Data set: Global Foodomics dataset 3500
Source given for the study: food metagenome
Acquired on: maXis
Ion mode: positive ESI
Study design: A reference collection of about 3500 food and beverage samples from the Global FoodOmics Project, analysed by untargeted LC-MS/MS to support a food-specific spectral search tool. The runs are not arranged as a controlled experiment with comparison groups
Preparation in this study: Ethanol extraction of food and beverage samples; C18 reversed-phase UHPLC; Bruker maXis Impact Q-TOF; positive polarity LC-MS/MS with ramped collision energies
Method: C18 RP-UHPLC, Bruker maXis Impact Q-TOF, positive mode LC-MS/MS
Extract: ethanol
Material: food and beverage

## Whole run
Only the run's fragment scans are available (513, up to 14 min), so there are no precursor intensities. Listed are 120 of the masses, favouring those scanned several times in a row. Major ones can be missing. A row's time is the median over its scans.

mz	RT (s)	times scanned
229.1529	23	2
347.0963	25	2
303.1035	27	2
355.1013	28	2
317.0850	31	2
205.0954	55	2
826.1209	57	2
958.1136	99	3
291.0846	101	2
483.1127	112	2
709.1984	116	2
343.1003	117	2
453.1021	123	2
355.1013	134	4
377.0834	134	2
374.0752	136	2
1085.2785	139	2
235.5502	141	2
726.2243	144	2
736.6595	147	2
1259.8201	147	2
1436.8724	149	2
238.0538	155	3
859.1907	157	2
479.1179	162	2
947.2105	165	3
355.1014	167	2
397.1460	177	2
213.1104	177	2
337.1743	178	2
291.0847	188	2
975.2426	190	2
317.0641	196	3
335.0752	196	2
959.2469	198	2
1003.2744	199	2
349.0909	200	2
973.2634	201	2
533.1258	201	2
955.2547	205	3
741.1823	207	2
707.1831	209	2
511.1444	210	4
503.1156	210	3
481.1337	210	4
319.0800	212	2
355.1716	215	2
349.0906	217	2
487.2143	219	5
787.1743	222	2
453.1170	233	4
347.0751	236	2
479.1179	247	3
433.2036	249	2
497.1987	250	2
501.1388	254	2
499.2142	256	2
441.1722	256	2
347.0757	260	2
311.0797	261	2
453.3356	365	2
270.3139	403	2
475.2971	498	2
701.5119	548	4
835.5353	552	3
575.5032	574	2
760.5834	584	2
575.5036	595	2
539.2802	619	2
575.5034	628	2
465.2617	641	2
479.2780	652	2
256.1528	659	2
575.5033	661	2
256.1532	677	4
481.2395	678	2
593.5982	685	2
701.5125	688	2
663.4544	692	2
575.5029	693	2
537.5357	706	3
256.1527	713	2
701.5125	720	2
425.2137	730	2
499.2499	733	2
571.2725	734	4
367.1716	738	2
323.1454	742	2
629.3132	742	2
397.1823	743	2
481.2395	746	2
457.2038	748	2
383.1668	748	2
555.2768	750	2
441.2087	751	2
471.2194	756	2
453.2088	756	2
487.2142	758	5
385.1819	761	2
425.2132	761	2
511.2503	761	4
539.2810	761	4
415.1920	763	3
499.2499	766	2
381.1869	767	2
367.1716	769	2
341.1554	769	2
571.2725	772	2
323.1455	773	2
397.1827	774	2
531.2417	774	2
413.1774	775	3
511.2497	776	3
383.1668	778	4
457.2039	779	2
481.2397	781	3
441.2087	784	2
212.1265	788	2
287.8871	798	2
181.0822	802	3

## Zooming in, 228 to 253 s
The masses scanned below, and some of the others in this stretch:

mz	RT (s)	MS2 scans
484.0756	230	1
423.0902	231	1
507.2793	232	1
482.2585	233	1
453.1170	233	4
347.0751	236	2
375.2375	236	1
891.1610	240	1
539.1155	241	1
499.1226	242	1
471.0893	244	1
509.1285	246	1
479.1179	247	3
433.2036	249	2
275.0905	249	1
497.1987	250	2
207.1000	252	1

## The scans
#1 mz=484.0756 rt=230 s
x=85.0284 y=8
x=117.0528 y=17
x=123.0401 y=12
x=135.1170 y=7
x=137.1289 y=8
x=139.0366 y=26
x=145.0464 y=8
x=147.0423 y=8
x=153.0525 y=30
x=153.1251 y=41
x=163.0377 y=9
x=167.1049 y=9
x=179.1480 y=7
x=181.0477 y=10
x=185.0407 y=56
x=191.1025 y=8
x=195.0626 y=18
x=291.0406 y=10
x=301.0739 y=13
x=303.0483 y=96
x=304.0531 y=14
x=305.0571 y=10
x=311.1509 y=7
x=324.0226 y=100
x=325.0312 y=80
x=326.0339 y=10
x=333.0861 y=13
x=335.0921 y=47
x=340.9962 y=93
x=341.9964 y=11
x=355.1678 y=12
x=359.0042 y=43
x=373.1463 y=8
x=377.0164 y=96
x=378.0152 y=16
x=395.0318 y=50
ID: By mass alone: 117.0528 C5H9O3+, 85.0284 C4H5O2+.

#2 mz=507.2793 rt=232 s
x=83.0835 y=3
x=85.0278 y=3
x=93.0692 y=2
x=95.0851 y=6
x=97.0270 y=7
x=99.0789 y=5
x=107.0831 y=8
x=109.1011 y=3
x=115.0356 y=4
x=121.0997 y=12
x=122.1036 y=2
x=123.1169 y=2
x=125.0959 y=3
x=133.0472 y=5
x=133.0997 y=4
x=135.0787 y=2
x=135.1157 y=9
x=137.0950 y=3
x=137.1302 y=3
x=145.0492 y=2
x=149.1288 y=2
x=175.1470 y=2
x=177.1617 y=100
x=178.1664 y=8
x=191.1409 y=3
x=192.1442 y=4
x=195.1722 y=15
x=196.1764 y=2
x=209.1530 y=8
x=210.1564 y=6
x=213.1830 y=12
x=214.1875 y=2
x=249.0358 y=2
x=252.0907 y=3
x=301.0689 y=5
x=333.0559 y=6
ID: Ion C24H43O11+, likely [M+H]+ of C24H42O11; structure open. Confidence 0.82.
Peaks: m/z 213.1830 C13H25O2+; m/z 209.1530 C13H21O2+; m/z 195.1722 C13H23O+; m/z 177.1617 C13H21+; m/z 135.1157 C10H15+; m/z 133.0997 C10H13+; m/z 133.0472 C5H9O4+; m/z 121.0997 C9H13+; m/z 107.0831 C8H11+; m/z 99.0789 C6H11O+; m/z 97.0270 C5H5O2+; m/z 95.0851 C7H11+

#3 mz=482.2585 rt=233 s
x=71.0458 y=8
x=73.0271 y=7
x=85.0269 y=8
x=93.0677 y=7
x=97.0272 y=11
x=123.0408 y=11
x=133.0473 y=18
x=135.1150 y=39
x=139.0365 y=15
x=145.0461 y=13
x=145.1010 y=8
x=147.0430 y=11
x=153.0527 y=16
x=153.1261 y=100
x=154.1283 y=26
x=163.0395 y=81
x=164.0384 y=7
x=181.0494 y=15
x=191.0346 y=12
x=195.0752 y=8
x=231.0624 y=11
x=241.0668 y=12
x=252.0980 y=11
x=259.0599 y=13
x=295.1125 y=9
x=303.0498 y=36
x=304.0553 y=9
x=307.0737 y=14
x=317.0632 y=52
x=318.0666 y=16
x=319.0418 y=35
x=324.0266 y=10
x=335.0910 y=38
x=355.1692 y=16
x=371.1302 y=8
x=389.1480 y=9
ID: The ion is C21H40NO11+. A better scan would help confirm this. Confidence 0.96.
Peaks: m/z 355.1692 C18H27O7+; m/z 252.0980 C16H14NO2+; m/z 241.0668 C11H13O6+; m/z 231.0624 C13H11O4+; m/z 153.1261 C10H17O+; m/z 153.0527 C8H9O3+; m/z 147.0430 C9H7O2+; m/z 145.1010 C11H13+; m/z 139.0365 C7H7O3+; m/z 135.1150 C10H15+; m/z 133.0473 C5H9O4+; m/z 97.0272 C5H5O2+; m/z 93.0677 C7H9+; m/z 85.0269 C4H5O2+; m/z 73.0271 C3H5O2+

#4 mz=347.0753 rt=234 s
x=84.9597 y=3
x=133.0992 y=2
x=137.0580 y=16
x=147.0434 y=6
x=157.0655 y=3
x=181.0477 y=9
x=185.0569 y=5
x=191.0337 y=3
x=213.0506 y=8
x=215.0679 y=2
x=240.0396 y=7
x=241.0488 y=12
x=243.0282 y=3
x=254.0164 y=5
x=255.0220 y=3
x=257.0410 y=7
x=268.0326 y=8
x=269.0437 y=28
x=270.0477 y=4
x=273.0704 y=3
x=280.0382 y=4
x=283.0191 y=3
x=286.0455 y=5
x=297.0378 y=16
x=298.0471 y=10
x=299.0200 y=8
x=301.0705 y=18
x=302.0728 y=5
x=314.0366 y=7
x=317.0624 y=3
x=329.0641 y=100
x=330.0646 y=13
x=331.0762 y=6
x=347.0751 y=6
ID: Ion C17H15O8+, likely [M+H]+ of C17H14O8; structure open. Confidence 0.90.
Peaks: m/z 347.0751 C17H15O8+ (precursor); m/z 329.0641 C17H13O7+ (H2O lost); m/z 297.0378 C16H9O6+; m/z 269.0437 C15H9O5+ (C2H6O3 lost); m/z 257.0410 C14H9O5+ (C3H6O3 lost); m/z 241.0488 C14H9O4+; m/z 213.0506 C13H9O3+; m/z 185.0569 C12H9O2+; m/z 181.0477 C9H9O4+; m/z 147.0434 C9H7O2+; m/z 137.0580 C8H9O2+

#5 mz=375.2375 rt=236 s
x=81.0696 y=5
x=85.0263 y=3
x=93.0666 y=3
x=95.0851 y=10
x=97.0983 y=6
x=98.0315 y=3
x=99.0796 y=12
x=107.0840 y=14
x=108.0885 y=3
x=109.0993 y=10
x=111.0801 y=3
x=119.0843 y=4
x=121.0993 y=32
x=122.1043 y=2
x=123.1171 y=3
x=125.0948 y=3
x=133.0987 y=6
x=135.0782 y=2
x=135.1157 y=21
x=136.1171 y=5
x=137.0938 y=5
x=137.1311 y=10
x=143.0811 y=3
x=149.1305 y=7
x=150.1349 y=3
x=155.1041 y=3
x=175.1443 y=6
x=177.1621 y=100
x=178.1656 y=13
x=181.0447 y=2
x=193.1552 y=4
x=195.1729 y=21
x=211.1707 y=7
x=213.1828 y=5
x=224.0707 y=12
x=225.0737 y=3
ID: [M+H]+ of C19H34O7; a weak lead is Tsangane L 3-glucoside, CC1=C(CCC(C)O)C(C)(C)CC(OC2OC(CO)C(O)C(O)C2O)C1 or something close to it. Confidence 0.63. Class: Prenol lipids.
Peaks: m/z 213.1828 C13H25O2+; m/z 195.1729 C13H23O+; m/z 177.1621 C13H21+; m/z 149.1305 C11H17+; m/z 137.1311 C10H17+; m/z 137.0938 C9H13O+; m/z 135.1157 C10H15+; m/z 133.0987 C10H13+; m/z 121.0993 C9H13+; m/z 119.0843 C9H11+; m/z 109.0993 C8H13+; m/z 107.0840 C8H11+; m/z 99.0796 C6H11O+; m/z 95.0851 C7H11+; m/z 81.0696 C6H9+
Candidates for C19H34O7 [M+H]+, with the chance of each: Tsangane L 3-glucoside, CC1=C(CCC(C)O)C(C)(C)CC(OC2OC(CO)C(O)C(O)C2O)C1 33%; CC1=C(CCC(C)OC2OC(CO)C(O)C(O)C2O)C(C)(C)CC(O)C1 12%; not listed 55%

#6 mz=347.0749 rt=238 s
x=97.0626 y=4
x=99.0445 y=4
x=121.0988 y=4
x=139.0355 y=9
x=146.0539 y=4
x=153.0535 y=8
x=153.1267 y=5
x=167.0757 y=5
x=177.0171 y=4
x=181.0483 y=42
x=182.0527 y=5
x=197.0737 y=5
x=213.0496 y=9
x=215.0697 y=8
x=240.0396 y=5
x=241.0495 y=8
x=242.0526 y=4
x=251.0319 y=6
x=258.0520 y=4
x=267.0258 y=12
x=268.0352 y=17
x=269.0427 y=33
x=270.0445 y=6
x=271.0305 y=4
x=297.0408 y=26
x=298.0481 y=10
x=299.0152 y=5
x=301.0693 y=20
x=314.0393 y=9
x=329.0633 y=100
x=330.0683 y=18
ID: Ion C17H15O8+, likely [M+H]+ of C17H14O8; structure open. Confidence 0.78.
Peaks: m/z 329.0633 C17H13O7+ (H2O lost); m/z 301.0693 C16H13O6+ (CH2O2 lost); m/z 269.0427 C15H9O5+ (C2H6O3 lost); m/z 215.0697 C13H11O3+; m/z 181.0483 C9H9O4+; m/z 153.0535 C8H9O3+

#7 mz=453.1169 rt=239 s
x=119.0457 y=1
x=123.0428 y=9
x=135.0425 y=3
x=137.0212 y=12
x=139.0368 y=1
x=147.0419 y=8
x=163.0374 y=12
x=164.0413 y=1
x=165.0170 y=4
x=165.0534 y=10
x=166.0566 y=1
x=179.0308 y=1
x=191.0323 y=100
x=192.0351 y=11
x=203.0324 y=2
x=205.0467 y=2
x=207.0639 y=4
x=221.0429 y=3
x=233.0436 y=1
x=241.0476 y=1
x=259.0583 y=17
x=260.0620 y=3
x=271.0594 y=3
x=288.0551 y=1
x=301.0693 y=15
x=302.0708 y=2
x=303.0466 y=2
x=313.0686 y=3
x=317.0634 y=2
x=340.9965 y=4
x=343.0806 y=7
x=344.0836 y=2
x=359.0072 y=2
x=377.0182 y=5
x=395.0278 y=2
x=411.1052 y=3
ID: Tentatively Cinchonain-Ib, O=C1CC(c2ccc(O)c(O)c2)c2c(cc(O)c3c2OC(c2ccc(O)c(O)c2)C(O)C3)O1 (C24H20O9, [M+H]+). Confidence 0.66. Class: Flavonoids.
Peaks: m/z 343.0806 C18H15O7+; m/z 301.0693 C16H13O6+; m/z 259.0583 C14H11O5+; m/z 191.0323 C10H7O4+; m/z 165.0534 C9H9O3+; m/z 163.0374 C9H7O3+; m/z 147.0419 C9H7O2+; m/z 137.0212 C7H5O3+
Candidates for C24H20O9 [M+H]+, with the chance of each: Cinchonain-Ib, O=C1CC(c2ccc(O)c(O)c2)c2c(cc(O)c3c2OC(c2ccc(O)c(O)c2)C(O)C3)O1 66%; cinchonain Id, O=C1CC(c2ccc(O)c(O)c2)c2c(O)cc3c(c2O1)CC(O)C(c1ccc(O)c(O)c1)O3 5%; O=C1CC(c2ccc(O)c(O)c2)c2c(cc3c(c2O)CC(O)C(c2ccc(O)c(O)c2)O3)O1 4%; not listed 25%

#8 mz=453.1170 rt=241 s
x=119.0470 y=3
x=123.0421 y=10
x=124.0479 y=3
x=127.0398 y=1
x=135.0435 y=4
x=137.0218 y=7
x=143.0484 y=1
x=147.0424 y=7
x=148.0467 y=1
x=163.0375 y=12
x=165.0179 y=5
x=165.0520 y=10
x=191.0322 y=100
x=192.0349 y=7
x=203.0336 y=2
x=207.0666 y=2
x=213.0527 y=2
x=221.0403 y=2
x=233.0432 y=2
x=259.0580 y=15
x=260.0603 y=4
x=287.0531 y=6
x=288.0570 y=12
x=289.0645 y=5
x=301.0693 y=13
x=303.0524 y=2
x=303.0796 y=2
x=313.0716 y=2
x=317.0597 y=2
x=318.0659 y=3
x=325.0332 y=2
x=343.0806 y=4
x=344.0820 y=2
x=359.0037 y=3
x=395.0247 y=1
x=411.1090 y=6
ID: Tentatively Cinchonain-Ib, O=C1CC(c2ccc(O)c(O)c2)c2c(cc(O)c3c2OC(c2ccc(O)c(O)c2)C(O)C3)O1 (C24H20O9, [M+H]+). Confidence 0.64. Class: Flavonoids.
Peaks: m/z 343.0806 C18H15O7+; m/z 301.0693 C16H13O6+; m/z 287.0531 C15H11O6+; m/z 259.0580 C14H11O5+; m/z 191.0322 C10H7O4+; m/z 165.0520 C9H9O3+; m/z 165.0179 C8H5O4+; m/z 163.0375 C9H7O3+; m/z 147.0424 C9H7O2+; m/z 137.0218 C7H5O3+; m/z 135.0435 C8H7O2+
Candidates for C24H20O9 [M+H]+, with the chance of each: Cinchonain-Ib, O=C1CC(c2ccc(O)c(O)c2)c2c(cc(O)c3c2OC(c2ccc(O)c(O)c2)C(O)C3)O1 64%; cinchonain Id, O=C1CC(c2ccc(O)c(O)c2)c2c(O)cc3c(c2O1)CC(O)C(c1ccc(O)c(O)c1)O3 5%; O=C1CC(c2ccc(O)c(O)c2)c2c(cc3c(c2O)CC(O)C(c2ccc(O)c(O)c2)O3)O1 4%; not listed 27%

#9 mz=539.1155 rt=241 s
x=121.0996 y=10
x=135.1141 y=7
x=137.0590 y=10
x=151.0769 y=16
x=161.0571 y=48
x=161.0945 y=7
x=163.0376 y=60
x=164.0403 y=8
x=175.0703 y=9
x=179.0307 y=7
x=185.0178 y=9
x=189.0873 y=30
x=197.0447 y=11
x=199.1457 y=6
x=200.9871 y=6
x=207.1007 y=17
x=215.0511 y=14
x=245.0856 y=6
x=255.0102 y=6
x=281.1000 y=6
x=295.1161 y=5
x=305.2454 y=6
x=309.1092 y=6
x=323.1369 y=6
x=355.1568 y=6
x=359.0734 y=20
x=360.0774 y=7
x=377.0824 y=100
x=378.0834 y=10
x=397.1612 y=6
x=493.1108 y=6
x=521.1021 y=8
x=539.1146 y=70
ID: Isochlorogenic acid A, O=C(C=Cc1ccc(O)c(O)c1)OC1CC(O)(C(=O)O)CC(OC(=O)C=Cc2ccc(O)c(O)c2)C1O or a close isomer (C25H24O12, [M+Na]+). Confidence 0.97.
Peaks: m/z 539.1146 C25H24NaO12+ (precursor); m/z 521.1021 C25H22NaO11+ (H2O lost); m/z 359.0734 C18H15O8+; m/z 295.1161 C15H19O6+; m/z 281.1000 C14H17O6+; m/z 207.1007 C12H15O3+; m/z 199.1457 C15H19+; m/z 185.0178 C9H6NaO3+; m/z 175.0703 C9H12NaO2+; m/z 163.0376 C9H7O3+; m/z 161.0945 C11H13O+; m/z 161.0571 C10H9O2+; m/z 137.0590 C8H9O2+; m/z 121.0996 C9H13+

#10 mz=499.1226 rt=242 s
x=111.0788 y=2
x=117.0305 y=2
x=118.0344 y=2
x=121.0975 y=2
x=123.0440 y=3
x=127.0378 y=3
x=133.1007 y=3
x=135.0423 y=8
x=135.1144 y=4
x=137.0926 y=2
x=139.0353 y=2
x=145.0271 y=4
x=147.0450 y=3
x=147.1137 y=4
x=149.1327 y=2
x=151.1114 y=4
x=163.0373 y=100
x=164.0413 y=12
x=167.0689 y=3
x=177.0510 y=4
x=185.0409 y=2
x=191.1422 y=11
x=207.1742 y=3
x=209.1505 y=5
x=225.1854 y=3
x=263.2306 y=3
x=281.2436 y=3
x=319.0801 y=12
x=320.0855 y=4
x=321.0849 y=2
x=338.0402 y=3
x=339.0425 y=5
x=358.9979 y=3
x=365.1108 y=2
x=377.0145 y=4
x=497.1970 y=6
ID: The ion is C25H23O11+. Confidence 1.00.
Peaks: m/z 319.0801 C16H15O7+; m/z 163.0373 C9H7O3+; m/z 145.0271 C9H5O2+; m/z 135.0423 C8H7O2+

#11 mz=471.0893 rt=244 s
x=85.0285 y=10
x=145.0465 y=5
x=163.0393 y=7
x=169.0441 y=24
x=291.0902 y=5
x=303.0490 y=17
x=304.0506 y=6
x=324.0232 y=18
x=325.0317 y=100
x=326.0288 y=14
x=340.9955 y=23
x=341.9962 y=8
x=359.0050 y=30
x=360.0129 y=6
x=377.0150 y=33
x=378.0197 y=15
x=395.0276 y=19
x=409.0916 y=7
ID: [M+Na]+ of C21H20O11; probably quercitrin, CC1OC(Oc2c(-c3ccc(O)c(O)c3)oc3cc(O)cc(O)c3c2=O)C(O)C(O)C1O or a near isomer. Confidence 0.73. Class: Flavonoids.
Peaks: m/z 325.0317 C17H9O7+; m/z 303.0490 C15H11O7+; m/z 169.0441 C6H10NaO4+; m/z 145.0465 C4H10NaO4+; m/z 85.0285 C4H5O2+

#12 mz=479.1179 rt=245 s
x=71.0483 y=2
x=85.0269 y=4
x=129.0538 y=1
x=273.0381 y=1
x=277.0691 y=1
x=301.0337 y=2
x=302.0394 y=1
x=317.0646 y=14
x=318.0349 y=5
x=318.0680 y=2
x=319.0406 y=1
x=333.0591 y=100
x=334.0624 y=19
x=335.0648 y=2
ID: The ion is C22H23O12+. Confidence 1.00. Class: Flavonoids.
Peaks: m/z 333.0591 C16H13O8+; m/z 317.0646 C16H13O7+; m/z 85.0269 C4H5O2+

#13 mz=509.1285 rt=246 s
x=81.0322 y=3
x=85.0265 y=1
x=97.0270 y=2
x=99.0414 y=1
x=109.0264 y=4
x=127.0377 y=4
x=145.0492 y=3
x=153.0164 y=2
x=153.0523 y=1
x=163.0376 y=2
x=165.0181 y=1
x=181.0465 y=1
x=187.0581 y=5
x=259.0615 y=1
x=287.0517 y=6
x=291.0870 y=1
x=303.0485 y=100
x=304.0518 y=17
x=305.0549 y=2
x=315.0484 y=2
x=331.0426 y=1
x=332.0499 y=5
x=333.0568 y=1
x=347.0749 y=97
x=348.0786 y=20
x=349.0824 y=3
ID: [M+H]+ of C23H24O13; probably Syringetin-3-O-glucoside, COc1cc(-c2oc3cc(O)cc(O)c3c(=O)c2OC2OC(CO)C(O)C(O)C2O)cc(OC)c1O or a near isomer. Confidence 0.74. Class: Flavonoids.
Peaks: m/z 347.0749 C17H15O8+; m/z 303.0485 C15H11O7+; m/z 287.0517 C15H11O6+; m/z 187.0581 C8H11O5+; m/z 127.0377 C6H7O3+; m/z 109.0264 C6H5O2+
Candidates for C23H24O13 [M+H]+, with the chance of each: Syringetin-3-O-glucoside, COc1cc(-c2oc3cc(O)cc(O)c3c(=O)c2OC2OC(CO)C(O)C(O)C2O)cc(OC)c1O 15%; not listed 85%

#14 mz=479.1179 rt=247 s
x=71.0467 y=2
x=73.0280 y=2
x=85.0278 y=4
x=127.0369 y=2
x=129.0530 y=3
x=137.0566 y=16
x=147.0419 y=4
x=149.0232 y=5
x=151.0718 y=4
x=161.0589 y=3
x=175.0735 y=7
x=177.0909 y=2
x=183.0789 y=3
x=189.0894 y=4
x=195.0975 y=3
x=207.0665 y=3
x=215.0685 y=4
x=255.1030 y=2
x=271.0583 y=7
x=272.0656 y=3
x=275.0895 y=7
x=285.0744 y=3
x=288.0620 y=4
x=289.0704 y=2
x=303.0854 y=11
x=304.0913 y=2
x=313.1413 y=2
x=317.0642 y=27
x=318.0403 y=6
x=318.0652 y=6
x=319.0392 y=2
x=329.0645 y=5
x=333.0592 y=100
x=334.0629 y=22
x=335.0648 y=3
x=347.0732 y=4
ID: The ion is C22H23O12+. Confidence 0.99.
Peaks: m/z 347.0732 C17H15O8+; m/z 333.0592 C16H13O8+; m/z 329.0645 C17H13O7+; m/z 317.0642 C16H13O7+; m/z 303.0854 C16H15O6+; m/z 275.0895 C15H15O5+; m/z 271.0583 C15H11O5+; m/z 189.0894 C12H13O2+; m/z 175.0735 C11H11O2+; m/z 149.0232 C8H5O3+; m/z 85.0278 C4H5O2+

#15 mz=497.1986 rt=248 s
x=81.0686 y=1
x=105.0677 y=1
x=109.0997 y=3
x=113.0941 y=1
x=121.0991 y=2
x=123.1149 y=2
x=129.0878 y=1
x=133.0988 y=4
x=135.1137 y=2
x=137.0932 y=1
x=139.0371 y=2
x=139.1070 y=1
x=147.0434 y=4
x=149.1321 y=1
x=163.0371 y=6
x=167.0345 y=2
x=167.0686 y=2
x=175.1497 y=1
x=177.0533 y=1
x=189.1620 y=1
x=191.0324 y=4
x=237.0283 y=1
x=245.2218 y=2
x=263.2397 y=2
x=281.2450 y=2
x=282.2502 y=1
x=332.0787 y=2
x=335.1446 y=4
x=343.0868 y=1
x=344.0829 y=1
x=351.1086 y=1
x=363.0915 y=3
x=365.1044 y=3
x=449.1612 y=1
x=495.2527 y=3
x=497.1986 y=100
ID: Ion C22H34NaO11+, likely [M+Na]+ of C22H34O11; structure open. A better scan would help confirm this. Confidence 0.81.
Peaks: m/z 497.1986 C22H34NaO11+ (precursor); m/z 363.0915 C14H19O11+; m/z 281.2450 C18H33O2+; m/z 191.0324 C10H7O4+; m/z 189.1620 C14H21+; m/z 177.0533 C10H9O3+; m/z 167.0686 C9H11O3+; m/z 163.0371 C9H7O3+; m/z 149.1321 C11H17+; m/z 147.0434 C9H7O2+; m/z 139.1070 C7H16NaO+; m/z 139.0371 C7H7O3+; m/z 137.0932 C7H14NaO+; m/z 123.1149 C9H15+; m/z 121.0991 C9H13+; m/z 113.0941 C7H13O+; m/z 109.0997 C8H13+; m/z 81.0686 C6H9+

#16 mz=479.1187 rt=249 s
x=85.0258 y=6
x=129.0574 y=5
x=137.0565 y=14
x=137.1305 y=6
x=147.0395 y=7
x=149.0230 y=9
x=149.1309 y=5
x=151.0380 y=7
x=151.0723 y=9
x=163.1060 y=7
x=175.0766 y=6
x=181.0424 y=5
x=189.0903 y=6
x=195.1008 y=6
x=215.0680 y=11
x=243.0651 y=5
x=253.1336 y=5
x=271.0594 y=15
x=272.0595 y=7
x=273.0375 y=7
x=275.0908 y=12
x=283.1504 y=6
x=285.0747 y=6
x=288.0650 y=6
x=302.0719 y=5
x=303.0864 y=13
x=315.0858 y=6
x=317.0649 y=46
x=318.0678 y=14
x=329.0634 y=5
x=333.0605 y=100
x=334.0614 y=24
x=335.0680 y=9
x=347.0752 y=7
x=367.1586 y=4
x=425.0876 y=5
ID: The ion is C22H23O12+.

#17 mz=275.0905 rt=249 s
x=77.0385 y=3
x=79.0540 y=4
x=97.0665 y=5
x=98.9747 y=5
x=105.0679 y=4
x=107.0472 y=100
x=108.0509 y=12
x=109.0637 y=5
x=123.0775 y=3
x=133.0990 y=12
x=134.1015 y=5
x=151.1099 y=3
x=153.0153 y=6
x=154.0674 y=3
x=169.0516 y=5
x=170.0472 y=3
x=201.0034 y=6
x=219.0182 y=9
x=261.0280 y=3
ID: [M+H]+ of C15H14O5; a weak lead is phloretin, O=C(CCc1ccc(O)cc1)c1c(O)cc(O)cc1O or something close to it. Confidence 0.70. Class: Linear 1,3-diarylpropanoids.
Peaks: m/z 153.0153 C7H5O4+; m/z 109.0637 C7H9O+; m/z 107.0472 C7H7O+; m/z 105.0679 C8H9+; m/z 79.0540 C6H7+
Candidates for C15H14O5 [M+H]+, with the chance of each: phloretin, O=C(CCc1ccc(O)cc1)c1c(O)cc(O)cc1O 40%; not listed 60%

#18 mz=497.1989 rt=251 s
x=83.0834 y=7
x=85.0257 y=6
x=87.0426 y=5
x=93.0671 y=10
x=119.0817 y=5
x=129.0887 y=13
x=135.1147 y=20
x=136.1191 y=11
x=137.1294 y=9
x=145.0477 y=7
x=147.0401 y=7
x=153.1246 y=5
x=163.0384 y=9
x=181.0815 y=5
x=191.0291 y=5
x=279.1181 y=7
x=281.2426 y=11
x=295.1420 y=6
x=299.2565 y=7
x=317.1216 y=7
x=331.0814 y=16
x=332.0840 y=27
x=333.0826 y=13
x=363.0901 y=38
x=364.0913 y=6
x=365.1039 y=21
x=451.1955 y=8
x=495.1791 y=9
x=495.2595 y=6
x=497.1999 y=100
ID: By mass alone: 87.0426 C4H7O2+, 83.0834 C6H11+.

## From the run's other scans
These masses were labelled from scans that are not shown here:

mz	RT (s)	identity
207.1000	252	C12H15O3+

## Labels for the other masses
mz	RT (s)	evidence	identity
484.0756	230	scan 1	unlabelled
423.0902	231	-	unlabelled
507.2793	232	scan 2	probably C24H42O11 [M+H]+
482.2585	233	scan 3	probably C21H40NO11+
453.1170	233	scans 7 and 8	tentatively Cinchonain-Ib, C24H20O9 [M+H]+
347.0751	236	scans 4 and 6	probably C17H14O8 [M+H]+
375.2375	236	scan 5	tentatively Tsangane L 3-glucoside or an isomer, C19H34O7 [M+H]+
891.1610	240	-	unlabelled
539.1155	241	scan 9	Isochlorogenic acid A or an isomer, C25H24O12 [M+Na]+
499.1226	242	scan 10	C25H23O11+
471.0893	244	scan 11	likely quercitrin or an isomer, C21H20O11 [M+Na]+
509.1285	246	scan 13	likely Syringetin-3-O-glucoside or an isomer, C23H24O13 [M+H]+
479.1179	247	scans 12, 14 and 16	C22H23O12+
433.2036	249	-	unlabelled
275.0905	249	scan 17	tentatively phloretin or an isomer, C15H14O5 [M+H]+
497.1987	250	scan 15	probably C22H34O11 [M+Na]+